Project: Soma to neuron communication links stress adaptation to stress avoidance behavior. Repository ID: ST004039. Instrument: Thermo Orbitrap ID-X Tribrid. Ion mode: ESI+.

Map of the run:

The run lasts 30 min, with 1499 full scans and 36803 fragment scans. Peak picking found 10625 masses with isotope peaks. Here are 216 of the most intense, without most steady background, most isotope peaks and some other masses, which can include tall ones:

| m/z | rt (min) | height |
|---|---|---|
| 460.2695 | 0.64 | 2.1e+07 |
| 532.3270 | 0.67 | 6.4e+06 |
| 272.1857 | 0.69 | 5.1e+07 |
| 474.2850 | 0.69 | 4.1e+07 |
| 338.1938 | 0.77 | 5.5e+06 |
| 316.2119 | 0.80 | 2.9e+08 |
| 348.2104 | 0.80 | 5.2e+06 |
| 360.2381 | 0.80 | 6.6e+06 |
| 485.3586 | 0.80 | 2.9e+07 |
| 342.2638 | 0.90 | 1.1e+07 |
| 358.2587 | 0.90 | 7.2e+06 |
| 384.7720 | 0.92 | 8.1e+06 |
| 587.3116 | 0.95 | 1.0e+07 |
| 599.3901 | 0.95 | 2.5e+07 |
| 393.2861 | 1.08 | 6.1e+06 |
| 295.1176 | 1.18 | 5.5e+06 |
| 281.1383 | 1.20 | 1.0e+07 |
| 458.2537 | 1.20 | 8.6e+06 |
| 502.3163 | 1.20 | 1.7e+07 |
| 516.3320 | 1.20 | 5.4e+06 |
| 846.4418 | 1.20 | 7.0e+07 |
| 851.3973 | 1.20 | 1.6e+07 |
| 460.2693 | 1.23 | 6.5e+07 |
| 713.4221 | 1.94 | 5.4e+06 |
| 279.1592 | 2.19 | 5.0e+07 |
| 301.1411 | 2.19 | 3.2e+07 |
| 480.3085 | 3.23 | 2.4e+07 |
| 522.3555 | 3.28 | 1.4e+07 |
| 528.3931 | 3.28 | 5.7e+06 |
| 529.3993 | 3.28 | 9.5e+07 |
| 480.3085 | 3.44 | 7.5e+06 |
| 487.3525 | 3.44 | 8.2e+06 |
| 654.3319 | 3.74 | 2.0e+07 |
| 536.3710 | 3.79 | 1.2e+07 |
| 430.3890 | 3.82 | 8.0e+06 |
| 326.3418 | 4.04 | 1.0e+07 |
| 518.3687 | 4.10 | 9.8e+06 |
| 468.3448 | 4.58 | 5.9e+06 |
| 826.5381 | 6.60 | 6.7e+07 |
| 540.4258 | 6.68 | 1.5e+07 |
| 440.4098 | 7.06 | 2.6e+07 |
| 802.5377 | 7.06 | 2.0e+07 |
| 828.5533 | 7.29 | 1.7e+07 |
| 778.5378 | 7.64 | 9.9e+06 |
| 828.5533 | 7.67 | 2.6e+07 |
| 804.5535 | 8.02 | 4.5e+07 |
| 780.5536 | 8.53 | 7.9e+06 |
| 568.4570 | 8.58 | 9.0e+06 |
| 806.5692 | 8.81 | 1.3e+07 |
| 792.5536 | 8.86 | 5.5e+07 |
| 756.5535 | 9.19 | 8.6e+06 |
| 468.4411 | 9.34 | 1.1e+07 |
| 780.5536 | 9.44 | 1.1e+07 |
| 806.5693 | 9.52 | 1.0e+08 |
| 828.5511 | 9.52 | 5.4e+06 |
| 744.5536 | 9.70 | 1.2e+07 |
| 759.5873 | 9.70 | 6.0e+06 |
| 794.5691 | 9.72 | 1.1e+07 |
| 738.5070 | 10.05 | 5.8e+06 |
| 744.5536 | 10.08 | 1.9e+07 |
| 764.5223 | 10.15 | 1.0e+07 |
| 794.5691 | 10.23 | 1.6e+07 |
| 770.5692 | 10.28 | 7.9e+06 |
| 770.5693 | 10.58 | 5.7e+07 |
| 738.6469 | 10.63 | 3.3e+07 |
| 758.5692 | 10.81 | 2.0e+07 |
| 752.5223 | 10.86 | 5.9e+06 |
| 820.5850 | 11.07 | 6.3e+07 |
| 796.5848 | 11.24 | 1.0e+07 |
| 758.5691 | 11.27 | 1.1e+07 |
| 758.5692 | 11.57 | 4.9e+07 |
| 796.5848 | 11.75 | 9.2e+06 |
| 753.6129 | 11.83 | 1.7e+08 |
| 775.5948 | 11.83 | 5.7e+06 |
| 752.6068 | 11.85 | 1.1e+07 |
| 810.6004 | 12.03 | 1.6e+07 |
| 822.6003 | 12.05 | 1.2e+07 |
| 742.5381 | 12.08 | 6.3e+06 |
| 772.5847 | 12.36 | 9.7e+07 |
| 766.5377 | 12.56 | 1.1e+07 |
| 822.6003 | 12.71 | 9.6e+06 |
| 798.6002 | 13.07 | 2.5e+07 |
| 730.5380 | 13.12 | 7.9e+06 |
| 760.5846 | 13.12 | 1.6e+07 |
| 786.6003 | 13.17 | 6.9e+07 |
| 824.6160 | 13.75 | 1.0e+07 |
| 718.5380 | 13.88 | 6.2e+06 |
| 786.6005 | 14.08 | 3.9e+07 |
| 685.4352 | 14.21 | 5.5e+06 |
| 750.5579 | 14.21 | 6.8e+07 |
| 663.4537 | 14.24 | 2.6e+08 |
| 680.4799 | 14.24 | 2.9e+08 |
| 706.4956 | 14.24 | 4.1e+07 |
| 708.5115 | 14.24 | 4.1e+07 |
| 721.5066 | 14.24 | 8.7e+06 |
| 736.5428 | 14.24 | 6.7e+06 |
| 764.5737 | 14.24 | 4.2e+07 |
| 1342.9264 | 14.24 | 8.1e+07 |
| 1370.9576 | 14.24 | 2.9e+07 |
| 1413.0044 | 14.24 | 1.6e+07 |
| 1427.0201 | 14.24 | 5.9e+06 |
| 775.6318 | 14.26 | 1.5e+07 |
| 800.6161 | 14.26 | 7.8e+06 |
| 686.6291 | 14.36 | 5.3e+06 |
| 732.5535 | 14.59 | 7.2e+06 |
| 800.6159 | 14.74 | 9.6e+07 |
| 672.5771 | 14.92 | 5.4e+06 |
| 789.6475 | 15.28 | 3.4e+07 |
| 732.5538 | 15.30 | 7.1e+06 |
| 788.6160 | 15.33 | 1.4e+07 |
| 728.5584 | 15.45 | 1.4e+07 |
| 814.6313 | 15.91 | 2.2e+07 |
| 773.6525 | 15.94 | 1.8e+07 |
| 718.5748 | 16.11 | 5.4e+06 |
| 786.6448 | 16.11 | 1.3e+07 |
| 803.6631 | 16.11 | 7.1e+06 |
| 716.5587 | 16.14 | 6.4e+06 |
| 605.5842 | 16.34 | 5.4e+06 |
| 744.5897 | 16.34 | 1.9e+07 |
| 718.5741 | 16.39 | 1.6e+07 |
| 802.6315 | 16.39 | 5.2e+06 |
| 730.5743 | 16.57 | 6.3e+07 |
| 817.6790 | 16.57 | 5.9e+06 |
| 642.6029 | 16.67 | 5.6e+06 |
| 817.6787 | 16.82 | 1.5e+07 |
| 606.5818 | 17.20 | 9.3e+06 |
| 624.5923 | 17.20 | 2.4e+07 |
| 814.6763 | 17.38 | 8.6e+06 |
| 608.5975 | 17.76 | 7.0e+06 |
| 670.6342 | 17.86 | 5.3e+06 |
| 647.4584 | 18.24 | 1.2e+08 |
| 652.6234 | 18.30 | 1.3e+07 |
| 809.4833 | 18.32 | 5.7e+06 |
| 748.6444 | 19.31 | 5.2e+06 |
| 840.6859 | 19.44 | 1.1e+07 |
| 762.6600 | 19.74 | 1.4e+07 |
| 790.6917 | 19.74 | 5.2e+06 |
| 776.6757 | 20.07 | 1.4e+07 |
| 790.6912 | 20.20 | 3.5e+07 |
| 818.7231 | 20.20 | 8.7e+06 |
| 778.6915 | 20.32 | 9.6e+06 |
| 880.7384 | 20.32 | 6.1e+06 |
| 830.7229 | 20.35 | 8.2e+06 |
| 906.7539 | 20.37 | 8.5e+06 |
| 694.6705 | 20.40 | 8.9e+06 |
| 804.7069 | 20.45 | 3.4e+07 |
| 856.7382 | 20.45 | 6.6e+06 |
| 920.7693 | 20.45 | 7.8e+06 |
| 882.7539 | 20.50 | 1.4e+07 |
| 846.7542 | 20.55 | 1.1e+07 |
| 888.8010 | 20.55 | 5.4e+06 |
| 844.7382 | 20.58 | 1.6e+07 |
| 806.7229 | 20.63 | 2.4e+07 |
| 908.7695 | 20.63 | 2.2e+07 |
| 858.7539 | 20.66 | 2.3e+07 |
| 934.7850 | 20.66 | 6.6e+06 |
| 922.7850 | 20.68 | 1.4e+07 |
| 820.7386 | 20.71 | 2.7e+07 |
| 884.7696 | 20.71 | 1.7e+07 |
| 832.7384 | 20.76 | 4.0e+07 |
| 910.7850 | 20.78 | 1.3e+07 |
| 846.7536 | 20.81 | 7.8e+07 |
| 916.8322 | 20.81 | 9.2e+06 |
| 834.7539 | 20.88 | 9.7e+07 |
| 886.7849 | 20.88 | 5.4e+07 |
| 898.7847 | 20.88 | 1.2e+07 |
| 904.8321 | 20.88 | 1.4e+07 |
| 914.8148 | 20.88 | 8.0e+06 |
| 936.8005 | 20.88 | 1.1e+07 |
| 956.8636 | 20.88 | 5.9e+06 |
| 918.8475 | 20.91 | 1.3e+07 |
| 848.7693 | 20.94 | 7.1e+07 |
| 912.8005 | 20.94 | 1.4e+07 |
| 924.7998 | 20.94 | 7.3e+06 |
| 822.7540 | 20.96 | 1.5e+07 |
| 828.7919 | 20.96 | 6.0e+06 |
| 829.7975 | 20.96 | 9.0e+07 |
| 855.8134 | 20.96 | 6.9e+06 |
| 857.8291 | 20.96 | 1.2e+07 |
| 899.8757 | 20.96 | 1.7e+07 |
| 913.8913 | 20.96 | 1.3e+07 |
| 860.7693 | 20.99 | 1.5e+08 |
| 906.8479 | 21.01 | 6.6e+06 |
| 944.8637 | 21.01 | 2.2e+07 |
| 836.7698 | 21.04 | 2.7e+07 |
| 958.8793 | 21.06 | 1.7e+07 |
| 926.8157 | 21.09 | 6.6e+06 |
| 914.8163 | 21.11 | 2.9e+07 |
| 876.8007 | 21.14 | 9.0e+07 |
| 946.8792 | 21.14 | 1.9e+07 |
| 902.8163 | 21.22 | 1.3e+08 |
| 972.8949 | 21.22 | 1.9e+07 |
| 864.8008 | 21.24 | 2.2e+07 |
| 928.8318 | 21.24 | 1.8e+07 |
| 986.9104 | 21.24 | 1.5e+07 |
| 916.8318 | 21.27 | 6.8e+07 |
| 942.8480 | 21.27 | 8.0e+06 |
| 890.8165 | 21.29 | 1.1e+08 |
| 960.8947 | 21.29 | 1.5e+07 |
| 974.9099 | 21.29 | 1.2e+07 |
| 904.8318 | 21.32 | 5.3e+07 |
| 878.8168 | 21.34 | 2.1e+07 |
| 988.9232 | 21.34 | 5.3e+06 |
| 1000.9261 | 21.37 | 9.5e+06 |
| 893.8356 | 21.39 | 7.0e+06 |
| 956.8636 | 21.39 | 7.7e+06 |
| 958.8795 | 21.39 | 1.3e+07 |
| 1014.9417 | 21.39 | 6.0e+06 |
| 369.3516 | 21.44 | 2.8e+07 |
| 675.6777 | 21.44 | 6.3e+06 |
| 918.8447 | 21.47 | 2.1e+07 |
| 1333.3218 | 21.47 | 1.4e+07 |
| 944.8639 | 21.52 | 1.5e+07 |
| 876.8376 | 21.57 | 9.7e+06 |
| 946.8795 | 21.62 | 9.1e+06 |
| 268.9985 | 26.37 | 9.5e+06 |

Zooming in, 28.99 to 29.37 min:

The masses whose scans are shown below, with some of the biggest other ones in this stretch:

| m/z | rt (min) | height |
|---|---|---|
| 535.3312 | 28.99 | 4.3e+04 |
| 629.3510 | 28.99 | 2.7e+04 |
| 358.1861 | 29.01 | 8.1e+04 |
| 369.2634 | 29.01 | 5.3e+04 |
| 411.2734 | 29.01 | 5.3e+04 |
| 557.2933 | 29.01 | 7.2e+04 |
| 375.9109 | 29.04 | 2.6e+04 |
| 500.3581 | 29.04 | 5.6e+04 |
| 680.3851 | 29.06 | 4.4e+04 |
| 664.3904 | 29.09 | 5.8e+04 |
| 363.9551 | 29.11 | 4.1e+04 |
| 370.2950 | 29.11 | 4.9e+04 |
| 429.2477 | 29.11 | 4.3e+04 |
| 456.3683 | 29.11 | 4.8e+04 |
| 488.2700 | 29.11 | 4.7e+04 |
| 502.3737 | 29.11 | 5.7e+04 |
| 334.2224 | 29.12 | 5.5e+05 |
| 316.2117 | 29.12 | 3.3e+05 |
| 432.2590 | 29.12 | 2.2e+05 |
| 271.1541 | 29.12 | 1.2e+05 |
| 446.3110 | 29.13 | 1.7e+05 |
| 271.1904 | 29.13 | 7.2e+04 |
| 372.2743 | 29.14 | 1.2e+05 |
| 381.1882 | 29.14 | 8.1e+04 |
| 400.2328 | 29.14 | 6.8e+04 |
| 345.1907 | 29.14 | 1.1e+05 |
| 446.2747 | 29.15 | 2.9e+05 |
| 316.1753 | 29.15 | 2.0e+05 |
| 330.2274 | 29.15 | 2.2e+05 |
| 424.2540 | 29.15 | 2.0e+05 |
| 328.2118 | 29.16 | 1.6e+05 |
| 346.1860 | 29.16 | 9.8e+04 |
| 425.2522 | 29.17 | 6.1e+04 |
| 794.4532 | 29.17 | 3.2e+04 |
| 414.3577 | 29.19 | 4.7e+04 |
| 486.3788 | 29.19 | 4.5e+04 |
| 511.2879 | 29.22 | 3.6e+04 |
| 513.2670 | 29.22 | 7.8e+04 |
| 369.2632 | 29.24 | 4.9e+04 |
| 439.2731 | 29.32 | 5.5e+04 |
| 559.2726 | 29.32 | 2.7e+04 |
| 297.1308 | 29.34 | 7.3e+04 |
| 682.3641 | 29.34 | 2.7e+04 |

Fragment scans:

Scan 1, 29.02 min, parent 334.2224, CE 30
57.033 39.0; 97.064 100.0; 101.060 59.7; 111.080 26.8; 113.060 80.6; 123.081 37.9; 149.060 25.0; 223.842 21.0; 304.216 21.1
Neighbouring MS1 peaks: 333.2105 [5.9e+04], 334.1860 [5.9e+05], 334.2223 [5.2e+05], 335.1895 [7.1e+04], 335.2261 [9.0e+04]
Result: Composition C16H32NO6+; not identified further.
Fragment ions: 149.060 C9H9O2+; 123.081 C8H11O+; 113.060 C6H9O2+; 111.080 C7H11O+; 101.060 C5H9O2+; 97.064 C6H9O+; 57.033 C3H5O+

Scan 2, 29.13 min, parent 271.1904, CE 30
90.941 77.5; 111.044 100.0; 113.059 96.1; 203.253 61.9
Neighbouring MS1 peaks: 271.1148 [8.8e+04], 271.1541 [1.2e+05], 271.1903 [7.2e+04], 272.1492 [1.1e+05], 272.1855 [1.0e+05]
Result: Tentative composition C15H27O4+. The spectrum may be mixed.
Fragment ions: 113.059 C6H9O2+; 111.044 C6H7O2+

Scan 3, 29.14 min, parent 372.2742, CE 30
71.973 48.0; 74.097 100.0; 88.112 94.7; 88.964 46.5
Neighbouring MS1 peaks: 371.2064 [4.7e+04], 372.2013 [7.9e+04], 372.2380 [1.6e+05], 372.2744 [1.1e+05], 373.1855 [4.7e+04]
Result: Composition C20H38NO5+; not identified further. This scan alone may not settle the call. The spectrum may be mixed.
Fragment ions: 88.112 C5H14N+; 74.097 C4H12N+

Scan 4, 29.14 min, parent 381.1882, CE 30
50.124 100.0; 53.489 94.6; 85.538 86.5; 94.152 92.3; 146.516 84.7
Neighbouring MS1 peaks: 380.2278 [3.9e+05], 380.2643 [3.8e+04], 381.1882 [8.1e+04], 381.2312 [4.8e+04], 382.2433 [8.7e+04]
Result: Tentative composition C18H30NaO7+. This ion alone may not settle the call. Some main peaks are unassigned, so the spectrum may be mixed.

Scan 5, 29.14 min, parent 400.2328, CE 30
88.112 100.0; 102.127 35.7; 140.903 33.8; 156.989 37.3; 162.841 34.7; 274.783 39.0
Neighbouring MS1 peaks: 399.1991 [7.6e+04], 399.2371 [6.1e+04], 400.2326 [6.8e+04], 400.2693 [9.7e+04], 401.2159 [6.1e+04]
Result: Tentative composition C20H34NO7+. This scan alone may not settle the call. Some main peaks are unassigned, so the spectrum may be mixed. The spectrum may be mixed.

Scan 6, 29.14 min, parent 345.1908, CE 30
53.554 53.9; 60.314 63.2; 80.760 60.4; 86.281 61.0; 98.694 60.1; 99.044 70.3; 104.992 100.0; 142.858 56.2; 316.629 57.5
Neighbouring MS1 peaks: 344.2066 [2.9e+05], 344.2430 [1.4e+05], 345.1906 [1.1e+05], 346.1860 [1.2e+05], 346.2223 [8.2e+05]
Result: Tentative composition C17H29O7+. This ion alone may not settle the call. Some main peaks are unassigned, so the spectrum may be mixed. The spectrum may be mixed.

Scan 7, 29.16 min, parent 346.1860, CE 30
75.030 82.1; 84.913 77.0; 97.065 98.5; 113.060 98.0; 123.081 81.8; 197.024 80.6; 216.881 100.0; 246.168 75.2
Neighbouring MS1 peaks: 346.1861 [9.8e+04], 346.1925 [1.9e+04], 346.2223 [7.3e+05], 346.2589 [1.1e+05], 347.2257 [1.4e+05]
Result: Tentative composition C16H28NO7+. This scan alone may not settle the call. The spectrum may be mixed.

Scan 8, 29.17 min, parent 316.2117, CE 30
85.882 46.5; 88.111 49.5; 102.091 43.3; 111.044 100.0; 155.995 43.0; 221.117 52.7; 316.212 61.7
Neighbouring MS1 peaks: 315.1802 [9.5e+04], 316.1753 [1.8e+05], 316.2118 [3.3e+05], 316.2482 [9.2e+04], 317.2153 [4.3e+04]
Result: Tentative composition C16H30NO5+.
Fragment ions: 316.212 C16H30NO5+ precursor; 221.117 C13H17O3+; 111.044 C6H7O2+; 102.091 C5H12NO+; 88.111 C5H14N+

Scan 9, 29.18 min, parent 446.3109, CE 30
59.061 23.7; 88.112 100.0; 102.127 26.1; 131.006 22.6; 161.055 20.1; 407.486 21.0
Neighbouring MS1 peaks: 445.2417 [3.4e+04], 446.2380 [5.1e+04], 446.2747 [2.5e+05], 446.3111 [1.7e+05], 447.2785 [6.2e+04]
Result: Small ions: 102.127 C6H16N+, 88.112 C5H14N+. No confident formula. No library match. The spectrum may be mixed.

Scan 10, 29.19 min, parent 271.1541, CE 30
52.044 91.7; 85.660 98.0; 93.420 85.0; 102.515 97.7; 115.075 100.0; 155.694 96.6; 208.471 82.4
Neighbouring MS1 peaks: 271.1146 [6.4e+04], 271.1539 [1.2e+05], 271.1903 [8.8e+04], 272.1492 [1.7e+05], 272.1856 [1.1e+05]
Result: Composition C14H23O5+; not identified further. This ion alone may not settle the call. Some main peaks are unassigned, so the spectrum may be mixed. The spectrum may be mixed.

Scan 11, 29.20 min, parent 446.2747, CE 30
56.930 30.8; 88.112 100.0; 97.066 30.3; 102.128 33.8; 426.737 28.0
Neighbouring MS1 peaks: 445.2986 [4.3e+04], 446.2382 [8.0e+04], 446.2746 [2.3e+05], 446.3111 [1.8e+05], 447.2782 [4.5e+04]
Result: Tentative composition C22H40NO8+. This scan alone may not settle the call. The spectrum may be mixed.
Fragment ions: 102.128 C6H16N+; 88.112 C5H14N+

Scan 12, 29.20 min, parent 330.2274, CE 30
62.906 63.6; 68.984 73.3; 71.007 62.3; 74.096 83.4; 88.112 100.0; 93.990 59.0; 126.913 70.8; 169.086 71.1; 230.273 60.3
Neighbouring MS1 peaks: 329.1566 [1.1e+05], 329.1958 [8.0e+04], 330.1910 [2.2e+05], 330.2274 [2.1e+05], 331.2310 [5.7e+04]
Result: Tentative composition C17H32NO5+. Some main peaks are unassigned, so the spectrum may be mixed. The spectrum may be mixed.

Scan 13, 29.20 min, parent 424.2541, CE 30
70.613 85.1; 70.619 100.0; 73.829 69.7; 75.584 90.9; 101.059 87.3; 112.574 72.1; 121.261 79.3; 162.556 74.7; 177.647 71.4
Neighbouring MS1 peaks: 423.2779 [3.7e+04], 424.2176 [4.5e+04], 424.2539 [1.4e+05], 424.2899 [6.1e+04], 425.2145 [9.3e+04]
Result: Tentative composition C19H38NO9+. This ion alone may not settle the call. Some main peaks are unassigned, so the spectrum may be mixed.

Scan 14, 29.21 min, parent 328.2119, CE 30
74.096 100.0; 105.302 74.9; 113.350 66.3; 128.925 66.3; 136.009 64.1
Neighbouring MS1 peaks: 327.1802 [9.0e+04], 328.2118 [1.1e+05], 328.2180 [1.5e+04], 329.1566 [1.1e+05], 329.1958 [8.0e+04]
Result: Tentative composition C17H30NO5+. Some main peaks are unassigned, so the spectrum may be mixed. The spectrum may be mixed.

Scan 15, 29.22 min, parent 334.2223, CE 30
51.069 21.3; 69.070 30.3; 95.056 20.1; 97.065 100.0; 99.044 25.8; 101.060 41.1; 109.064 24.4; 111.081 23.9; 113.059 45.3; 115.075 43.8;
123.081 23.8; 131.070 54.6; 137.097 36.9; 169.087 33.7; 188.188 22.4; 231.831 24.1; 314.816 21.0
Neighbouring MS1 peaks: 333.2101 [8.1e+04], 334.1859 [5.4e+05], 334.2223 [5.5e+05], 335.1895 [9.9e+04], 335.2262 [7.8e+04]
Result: C16H32NO6+; most likely C16H28O6 as [M+NH4]+. No structure assigned. The spectrum may be mixed.
Fragment ions: 131.070 C6H11O3+; 123.081 C8H11O+; 115.075 C6H11O2+; 113.059 C6H9O2+; 111.081 C7H11O+; 109.064 C7H9O+; 101.060 C5H9O2+; 99.044 C5H7O2+; 97.065 C6H9O+; 69.070 C5H9+

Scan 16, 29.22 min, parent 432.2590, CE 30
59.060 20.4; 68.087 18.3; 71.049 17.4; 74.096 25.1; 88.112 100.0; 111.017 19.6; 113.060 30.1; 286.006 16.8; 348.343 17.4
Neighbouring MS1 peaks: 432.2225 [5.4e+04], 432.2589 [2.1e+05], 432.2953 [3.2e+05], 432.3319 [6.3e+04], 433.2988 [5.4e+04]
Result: Small ions: 113.060 C6H9O2+, 88.112 C5H14N+, 74.096 C4H12N+, 71.049 C4H7O+, 59.060 C2H7N2+. No confident formula. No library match. The spectrum may be mixed.

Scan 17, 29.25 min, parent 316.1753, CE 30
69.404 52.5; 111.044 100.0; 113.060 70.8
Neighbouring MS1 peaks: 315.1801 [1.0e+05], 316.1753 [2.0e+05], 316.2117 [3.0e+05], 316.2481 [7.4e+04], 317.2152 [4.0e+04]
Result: Composition C15H26NO6+; not identified further. This scan alone may not settle the call. The spectrum may be mixed.
Fragment ions: 113.060 C6H9O2+; 111.044 C6H7O2+

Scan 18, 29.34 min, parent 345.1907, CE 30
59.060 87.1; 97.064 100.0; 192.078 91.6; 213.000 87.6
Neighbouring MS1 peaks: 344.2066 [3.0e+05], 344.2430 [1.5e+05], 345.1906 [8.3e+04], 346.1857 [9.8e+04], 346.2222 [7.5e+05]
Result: Tentative composition C17H29O7+. This ion alone may not settle the call. Some main peaks are unassigned, so the spectrum may be mixed. The spectrum may be mixed.

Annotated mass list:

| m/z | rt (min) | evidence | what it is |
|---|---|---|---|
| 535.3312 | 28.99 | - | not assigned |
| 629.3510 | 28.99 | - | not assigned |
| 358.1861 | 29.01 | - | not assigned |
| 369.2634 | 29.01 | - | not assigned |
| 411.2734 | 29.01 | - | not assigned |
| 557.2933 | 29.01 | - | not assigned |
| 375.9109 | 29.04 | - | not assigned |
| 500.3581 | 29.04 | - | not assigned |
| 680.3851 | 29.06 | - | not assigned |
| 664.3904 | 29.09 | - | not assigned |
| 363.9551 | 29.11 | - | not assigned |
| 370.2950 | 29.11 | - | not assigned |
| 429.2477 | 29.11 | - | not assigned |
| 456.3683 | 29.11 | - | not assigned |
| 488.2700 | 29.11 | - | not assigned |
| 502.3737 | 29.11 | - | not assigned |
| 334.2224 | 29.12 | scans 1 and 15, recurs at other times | probably C16H28O6 [M+NH4]+ (the spectrum may be mixed) (perhaps background, or a peak's tail) |
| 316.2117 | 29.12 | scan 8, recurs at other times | tentatively C16H30NO5+ (perhaps background, or a peak's tail) |
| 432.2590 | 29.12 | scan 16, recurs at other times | not assigned (perhaps background, or a peak's tail) |
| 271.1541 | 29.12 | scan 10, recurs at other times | probably C14H23O5+ (the spectrum may be mixed) (perhaps background, or a peak's tail) |
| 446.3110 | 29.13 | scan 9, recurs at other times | not assigned (perhaps background, or a peak's tail) |
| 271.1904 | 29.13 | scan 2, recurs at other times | tentatively C15H27O4+ (the spectrum may be mixed) (perhaps background, or a peak's tail) |
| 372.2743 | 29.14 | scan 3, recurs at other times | probably C20H38NO5+ (the spectrum may be mixed) (perhaps background, or a peak's tail) |
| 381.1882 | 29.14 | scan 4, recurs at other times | tentatively C18H30NaO7+ (the spectrum may be mixed) (perhaps background, or a peak's tail) |
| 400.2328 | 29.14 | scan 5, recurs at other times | tentatively C20H34NO7+ (the spectrum may be mixed) (perhaps background, or a peak's tail) |
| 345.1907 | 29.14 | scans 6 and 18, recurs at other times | tentatively C17H29O7+ (the spectrum may be mixed) (perhaps background, or a peak's tail) |
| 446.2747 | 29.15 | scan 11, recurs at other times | tentatively C22H40NO8+ (the spectrum may be mixed) (perhaps background, or a peak's tail) |
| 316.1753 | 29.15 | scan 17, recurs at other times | probably C15H26NO6+ (the spectrum may be mixed) (perhaps background, or a peak's tail) |
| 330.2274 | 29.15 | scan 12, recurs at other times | tentatively C17H32NO5+ (the spectrum may be mixed) (perhaps background, or a peak's tail) |
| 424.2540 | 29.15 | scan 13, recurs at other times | tentatively C19H38NO9+ (the spectrum may be mixed) (perhaps background, or a peak's tail) |
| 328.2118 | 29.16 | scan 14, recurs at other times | tentatively C17H30NO5+ (the spectrum may be mixed) (perhaps background, or a peak's tail) |
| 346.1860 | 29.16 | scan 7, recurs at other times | tentatively C16H28NO7+ (the spectrum may be mixed) (perhaps background, or a peak's tail) |
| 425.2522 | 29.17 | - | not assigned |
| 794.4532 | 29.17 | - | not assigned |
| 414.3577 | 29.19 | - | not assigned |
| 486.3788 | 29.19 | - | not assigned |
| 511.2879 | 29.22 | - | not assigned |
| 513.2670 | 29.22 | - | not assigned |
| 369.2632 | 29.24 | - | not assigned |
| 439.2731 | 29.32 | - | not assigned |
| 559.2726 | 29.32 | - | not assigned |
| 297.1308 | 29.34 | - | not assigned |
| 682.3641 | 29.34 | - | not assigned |